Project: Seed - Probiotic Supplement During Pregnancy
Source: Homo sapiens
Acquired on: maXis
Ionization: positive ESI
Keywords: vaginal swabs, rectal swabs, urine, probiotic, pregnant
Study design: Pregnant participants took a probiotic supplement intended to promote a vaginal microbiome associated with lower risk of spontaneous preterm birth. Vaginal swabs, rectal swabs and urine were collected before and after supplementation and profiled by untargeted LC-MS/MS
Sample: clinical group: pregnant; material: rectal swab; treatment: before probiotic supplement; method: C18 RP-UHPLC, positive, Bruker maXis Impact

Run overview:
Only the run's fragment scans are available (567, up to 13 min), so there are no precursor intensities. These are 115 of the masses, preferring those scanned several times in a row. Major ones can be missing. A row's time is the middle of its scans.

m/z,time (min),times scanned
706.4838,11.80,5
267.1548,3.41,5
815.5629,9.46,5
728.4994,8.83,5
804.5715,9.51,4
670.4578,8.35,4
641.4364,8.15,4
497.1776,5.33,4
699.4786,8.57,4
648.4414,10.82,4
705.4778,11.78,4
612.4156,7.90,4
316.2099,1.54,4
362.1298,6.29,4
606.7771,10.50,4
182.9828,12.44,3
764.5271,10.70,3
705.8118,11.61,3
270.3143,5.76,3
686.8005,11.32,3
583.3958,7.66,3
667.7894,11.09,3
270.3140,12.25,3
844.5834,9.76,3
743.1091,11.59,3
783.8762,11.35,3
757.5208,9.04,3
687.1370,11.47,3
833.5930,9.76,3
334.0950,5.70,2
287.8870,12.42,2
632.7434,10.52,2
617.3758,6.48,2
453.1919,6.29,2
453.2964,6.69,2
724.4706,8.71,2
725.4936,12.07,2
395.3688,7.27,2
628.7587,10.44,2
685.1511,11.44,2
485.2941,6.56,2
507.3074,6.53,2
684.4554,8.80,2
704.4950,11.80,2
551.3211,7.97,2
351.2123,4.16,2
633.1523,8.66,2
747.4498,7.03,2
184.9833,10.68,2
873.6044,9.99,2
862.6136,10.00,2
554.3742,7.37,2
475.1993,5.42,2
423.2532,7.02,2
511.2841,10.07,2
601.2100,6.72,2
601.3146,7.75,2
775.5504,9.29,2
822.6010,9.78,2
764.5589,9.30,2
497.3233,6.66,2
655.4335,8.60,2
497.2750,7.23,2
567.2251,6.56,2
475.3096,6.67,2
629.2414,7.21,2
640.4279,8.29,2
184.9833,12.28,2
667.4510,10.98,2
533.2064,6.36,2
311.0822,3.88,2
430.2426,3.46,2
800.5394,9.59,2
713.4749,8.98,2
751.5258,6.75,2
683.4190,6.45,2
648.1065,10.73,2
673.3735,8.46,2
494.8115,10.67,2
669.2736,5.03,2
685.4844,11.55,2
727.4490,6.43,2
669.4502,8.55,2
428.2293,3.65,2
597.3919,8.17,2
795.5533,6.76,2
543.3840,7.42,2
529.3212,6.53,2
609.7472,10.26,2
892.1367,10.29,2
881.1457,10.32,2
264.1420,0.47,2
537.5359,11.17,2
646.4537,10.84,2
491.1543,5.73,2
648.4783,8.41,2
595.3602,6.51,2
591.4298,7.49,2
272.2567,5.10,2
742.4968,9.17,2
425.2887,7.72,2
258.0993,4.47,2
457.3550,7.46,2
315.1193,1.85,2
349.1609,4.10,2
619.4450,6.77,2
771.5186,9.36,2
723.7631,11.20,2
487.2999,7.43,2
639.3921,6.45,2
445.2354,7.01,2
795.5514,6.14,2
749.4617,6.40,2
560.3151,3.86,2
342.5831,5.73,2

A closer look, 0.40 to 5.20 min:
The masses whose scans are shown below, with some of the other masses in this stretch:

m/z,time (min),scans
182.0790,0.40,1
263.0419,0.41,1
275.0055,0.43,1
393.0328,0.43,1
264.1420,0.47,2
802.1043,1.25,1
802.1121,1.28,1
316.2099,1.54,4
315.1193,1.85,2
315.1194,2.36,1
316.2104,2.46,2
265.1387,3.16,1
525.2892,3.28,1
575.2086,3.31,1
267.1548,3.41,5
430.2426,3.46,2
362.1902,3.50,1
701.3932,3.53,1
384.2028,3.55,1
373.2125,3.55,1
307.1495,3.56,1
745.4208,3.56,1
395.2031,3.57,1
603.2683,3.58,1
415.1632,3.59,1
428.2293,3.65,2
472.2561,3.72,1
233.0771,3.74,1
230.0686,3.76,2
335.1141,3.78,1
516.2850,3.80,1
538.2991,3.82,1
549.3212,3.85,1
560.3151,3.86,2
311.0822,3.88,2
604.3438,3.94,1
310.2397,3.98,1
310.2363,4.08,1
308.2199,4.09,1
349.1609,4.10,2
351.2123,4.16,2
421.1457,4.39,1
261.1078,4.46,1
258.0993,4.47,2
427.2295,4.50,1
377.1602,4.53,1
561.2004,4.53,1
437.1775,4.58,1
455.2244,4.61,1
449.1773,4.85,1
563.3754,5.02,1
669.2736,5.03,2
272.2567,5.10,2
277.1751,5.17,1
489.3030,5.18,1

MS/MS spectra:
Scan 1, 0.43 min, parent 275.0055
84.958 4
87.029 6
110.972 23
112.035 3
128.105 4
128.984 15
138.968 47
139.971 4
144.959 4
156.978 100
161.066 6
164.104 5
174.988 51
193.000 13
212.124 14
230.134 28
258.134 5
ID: Reads as metal adduct ion.

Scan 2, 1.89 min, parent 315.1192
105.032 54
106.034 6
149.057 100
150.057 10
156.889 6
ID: Best ion formula, uncertain: C18H19O5+. This scan alone may not settle the call. Much of the strong signal is not assigned to this ion.

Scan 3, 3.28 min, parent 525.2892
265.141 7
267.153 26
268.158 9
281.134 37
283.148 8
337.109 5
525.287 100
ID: Ion formula C22H46NaO12+; adduct and structure open. Another ion of the same compound would help confirm this.

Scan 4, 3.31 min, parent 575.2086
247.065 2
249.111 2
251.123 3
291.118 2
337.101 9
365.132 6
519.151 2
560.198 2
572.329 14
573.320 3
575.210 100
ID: Best ion formula, uncertain: C27H36NaO12+. This scan alone may not settle the call.
Fragment ions:
- m/z 575.210 C27H36NaO12+ precursor
- m/z 519.151 C23H28NaO12+
- m/z 365.132 C20H22NaO5+
- m/z 337.101 C18H18NaO5+
- m/z 247.065 C6H15O10+

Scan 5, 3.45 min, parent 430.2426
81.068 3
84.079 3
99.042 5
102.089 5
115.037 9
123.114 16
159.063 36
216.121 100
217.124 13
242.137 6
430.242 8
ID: Likely formula C21H35NO8 ([M+H]+, ion C21H36NO8+). This scan alone may not settle the call.
Chance of each structure for C21H35NO8 [M+H]+:
- COC(=O)CCC(=O)OCCN1C(C)(C)CC(OC(=O)CCC(=O)OC)CC1(C)C: 25%
- CC1(C)CC(OC(=O)CCCC(=O)O)CC(C)(C)N1CCOC(=O)CCCC(=O)O (in silico): 5%
- other: 70%
Fragment ions:
- m/z 430.242 C21H36NO8+ precursor
- m/z 242.137 C12H20NO4+
- m/z 216.121 C10H18NO4+

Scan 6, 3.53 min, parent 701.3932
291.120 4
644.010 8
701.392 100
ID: Ion formula C30H62NaO16+; adduct and structure open. Another ion of the same compound would help confirm this.

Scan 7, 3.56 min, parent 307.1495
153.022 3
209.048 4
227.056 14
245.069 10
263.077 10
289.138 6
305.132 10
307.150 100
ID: Best ion formula, uncertain: C15H24NaO5+. This scan alone may not settle the call.

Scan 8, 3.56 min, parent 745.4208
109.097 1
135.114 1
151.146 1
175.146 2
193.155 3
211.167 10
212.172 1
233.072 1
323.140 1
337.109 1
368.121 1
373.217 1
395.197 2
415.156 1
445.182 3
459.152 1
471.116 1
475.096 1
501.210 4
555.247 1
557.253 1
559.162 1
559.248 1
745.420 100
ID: Tentatively HO-PEG16-OH, OCCOCCOCCOCCOCCOCCOCCOCCOCCOCCOCCOCCOCCOCCOCCOCCO (C32H66O17, [M+Na]+). Another ion of the same compound would help confirm this.
Fragment ions:
- m/z 745.420 C32H66NaO17+ precursor
- m/z 555.247 C20H43O17+
- m/z 193.155 C11H22NaO+

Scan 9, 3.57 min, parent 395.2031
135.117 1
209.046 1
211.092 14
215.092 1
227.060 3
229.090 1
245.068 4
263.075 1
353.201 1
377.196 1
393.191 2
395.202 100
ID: Best ion formula, uncertain: C19H32NaO7+.

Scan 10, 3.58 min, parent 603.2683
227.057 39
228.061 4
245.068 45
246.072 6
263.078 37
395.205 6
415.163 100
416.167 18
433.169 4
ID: Ranked ion formulas (unconfirmed): C28H43O14+, score 0.23. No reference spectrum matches.

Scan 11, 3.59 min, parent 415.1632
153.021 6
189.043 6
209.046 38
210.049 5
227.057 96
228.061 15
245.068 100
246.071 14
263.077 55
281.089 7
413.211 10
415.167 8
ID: Ranked ion formulas (unconfirmed): C20H23N4O6+, score 0.13. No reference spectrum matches.

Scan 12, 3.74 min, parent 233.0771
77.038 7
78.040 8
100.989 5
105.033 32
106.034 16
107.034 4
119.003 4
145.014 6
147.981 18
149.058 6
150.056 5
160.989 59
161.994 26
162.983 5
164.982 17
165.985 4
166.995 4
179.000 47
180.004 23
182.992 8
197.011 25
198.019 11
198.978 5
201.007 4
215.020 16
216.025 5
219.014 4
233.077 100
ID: Ion formula C11H14NaO4+; adduct and structure open. Much of the strong signal is not assigned to this ion.

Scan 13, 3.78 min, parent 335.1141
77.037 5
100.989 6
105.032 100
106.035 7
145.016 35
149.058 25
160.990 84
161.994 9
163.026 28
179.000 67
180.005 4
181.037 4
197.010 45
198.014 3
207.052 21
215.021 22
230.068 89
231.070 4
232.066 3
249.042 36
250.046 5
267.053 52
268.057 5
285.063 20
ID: Reads as metal adduct ion.

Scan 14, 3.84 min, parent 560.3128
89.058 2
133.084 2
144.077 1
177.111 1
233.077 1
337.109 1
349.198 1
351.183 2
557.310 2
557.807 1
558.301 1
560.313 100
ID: Best ion formula, uncertain: C27H46NO11+. Another ion of the same compound would help confirm this.

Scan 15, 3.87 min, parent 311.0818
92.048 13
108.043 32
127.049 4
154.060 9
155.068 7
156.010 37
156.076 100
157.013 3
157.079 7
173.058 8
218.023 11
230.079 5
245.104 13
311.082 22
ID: Likely Sulfadimethoxine, COc1cc(NS(=O)(=O)c2ccc(N)cc2)nc(OC)n1 (C12H14N4O4S, [M+H]+). Likely class: Benzene and substituted derivatives.
Chance of each structure for C12H14N4O4S [M+H]+:
- Sulfadimethoxine, COc1cc(NS(=O)(=O)c2ccc(N)cc2)nc(OC)n1: 79%
- sulphamoprine, COc1cc(OC)nc(NS(=O)(=O)c2ccc(N)cc2)n1: 9%
- Sulfadoxine, COc1ncnc(NS(=O)(=O)c2ccc(N)cc2)c1OC: 5%
- other: 7%
Fragment ions:
- m/z 311.082 C12H15N4O4S+ precursor
- m/z 245.104 C12H13N4O2+
- m/z 218.023 C6H8N3O4S+ (*S(=O)(=O)Nc1cc(OC)nc(OC)n1)
- m/z 156.076 C6H10N3O2+ (*Nc1cc(OC)nc(OC)n1)
- m/z 156.010 C6H6NO2S+ (*S(=O)(=O)c1ccc(N)cc1)
- m/z 154.060 C6H8N3O2+ (*Nc1cc(OC)nc(OC)n1)
- m/z 92.048 C6H6N+ (*c1ccc(N)cc1)

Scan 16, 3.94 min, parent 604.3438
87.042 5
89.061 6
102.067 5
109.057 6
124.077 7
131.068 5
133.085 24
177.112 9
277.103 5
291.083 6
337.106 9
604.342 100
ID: Low-mass fragments fit 89.061 C4H9O2+, 87.042 C4H7O2+. Often a marker: 89.061 (polyethylene glycol unit); isomers are possible. No formula scored well. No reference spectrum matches.

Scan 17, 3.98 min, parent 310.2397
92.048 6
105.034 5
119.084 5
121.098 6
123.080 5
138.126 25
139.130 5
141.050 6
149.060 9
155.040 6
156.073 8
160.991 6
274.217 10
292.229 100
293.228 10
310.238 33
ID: Ion formula C18H32NO3+; adduct and structure open.
Fragment ions:
- m/z 310.238 C18H32NO3+ precursor
- m/z 292.229 C18H30NO2+
- m/z 274.217 C18H28NO+
- m/z 149.060 C9H9O2+
- m/z 138.126 C9H16N+
- m/z 123.080 C8H11O+
- m/z 105.034 C7H5O+

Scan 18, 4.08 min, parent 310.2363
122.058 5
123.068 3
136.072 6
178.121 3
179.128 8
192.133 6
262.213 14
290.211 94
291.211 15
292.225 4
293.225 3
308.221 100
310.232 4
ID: Ion formula C18H32NO3+; adduct and structure open. This scan alone may not settle the call.

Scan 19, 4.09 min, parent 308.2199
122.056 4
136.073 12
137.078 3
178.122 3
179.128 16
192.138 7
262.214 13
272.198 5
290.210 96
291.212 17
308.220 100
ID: Likely formula C18H29NO3 ([M+H]+, ion C18H30NO3+). This scan alone may not settle the call.
Fragment ions:
- m/z 308.220 C18H30NO3+ precursor
- m/z 290.210 C18H28NO2+
- m/z 192.138 C12H18NO+

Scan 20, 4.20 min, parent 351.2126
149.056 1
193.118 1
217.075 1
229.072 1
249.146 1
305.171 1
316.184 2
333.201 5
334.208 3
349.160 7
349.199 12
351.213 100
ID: Likely formula C18H32O5 ([M+Na]+, ion C18H32NaO5+).

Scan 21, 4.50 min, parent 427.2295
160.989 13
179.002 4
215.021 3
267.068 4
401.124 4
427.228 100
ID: Best ion formula, uncertain: C20H36NaO8+. This scan alone may not settle the call.

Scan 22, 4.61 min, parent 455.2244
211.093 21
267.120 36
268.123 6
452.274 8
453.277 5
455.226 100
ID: Best ion formula, uncertain: C21H36NaO9+.
Fragment ions:
- m/z 455.226 C21H36NaO9+ precursor
- m/z 211.093 C9H16NaO4+

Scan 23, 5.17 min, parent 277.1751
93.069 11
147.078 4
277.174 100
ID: Best ion formula, uncertain: C15H26NaO3+. This scan alone may not settle the call.
Chance of each structure for C15H26O3 [M+Na]+:
- 15-hydroxyculmorin, CC1(CO)CCCC2(C)C3C(O)CC2(C)C(O)C31: 7%
- 5-hydroxyculmorin, CC1(C)C(O)CCC2(C)C3C(O)CC2(C)C(O)C31: 3%
- other: 90%
Fragment ions:
- m/z 147.078 C8H12NaO+

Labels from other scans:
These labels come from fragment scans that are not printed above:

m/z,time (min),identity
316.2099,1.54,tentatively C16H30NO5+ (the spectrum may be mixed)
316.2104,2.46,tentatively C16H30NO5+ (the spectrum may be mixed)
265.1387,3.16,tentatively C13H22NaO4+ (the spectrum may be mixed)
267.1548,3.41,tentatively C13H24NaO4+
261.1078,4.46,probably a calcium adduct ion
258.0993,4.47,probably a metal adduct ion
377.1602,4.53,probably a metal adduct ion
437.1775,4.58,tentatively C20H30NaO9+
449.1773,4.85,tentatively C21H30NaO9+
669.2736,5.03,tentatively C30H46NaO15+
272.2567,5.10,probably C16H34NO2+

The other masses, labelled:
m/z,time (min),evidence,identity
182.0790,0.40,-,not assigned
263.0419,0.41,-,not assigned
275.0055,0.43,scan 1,probably a metal adduct ion
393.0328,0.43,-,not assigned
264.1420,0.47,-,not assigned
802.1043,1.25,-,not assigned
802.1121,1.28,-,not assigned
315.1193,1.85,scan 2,tentatively C18H19O5+ (the spectrum may be mixed)
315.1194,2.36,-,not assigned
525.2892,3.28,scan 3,probably C22H46NaO12+
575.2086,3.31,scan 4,tentatively C27H36NaO12+
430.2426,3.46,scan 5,probably C21H35NO8 [M+H]+
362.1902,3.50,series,"probably an ethoxylated polymer, in a series 44.026 Da apart in neutral mass"
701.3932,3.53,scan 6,probably C30H62NaO16+
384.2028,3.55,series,"probably an ethoxylated polymer, in a series 44.026 Da apart in neutral mass"
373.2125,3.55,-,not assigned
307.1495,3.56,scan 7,tentatively C15H24NaO5+
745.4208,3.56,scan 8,"tentatively HO-PEG16-OH, C32H66O17 [M+Na]+, usually a lab contaminant"
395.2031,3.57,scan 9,tentatively C19H32NaO7+
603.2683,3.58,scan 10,not assigned
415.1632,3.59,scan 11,not assigned
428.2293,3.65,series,"probably an ethoxylated polymer, in a series 44.026 Da apart in neutral mass"
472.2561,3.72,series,"probably an ethoxylated polymer, in a series 44.026 Da apart in neutral mass"
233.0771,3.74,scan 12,probably C11H14NaO4+ (the spectrum may be mixed)
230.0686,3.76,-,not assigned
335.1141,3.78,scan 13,probably a metal adduct ion
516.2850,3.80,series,"probably an ethoxylated polymer, in a series 44.026 Da apart in neutral mass"
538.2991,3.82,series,"probably an ethoxylated polymer, in a series 44.026 Da apart in neutral mass"
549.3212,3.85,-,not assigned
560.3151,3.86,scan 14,"tentatively C27H46NO11+, in a PEG-type series, so probably a contaminant"
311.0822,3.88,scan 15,"likely Sulfadimethoxine, C12H14N4O4S [M+H]+, often an added standard"
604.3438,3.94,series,"probably an ethoxylated polymer, in a series 44.026 Da apart in neutral mass"
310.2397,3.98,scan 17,C18H32NO3+
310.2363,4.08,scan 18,probably C18H32NO3+
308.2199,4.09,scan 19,probably C18H29NO3 [M+H]+
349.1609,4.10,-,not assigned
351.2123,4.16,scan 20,probably C18H32O5 [M+Na]+
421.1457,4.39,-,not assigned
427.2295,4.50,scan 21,tentatively C20H36NaO8+
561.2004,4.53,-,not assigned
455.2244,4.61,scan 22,tentatively C21H36NaO9+
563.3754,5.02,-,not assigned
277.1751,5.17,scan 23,tentatively C15H26NaO3+
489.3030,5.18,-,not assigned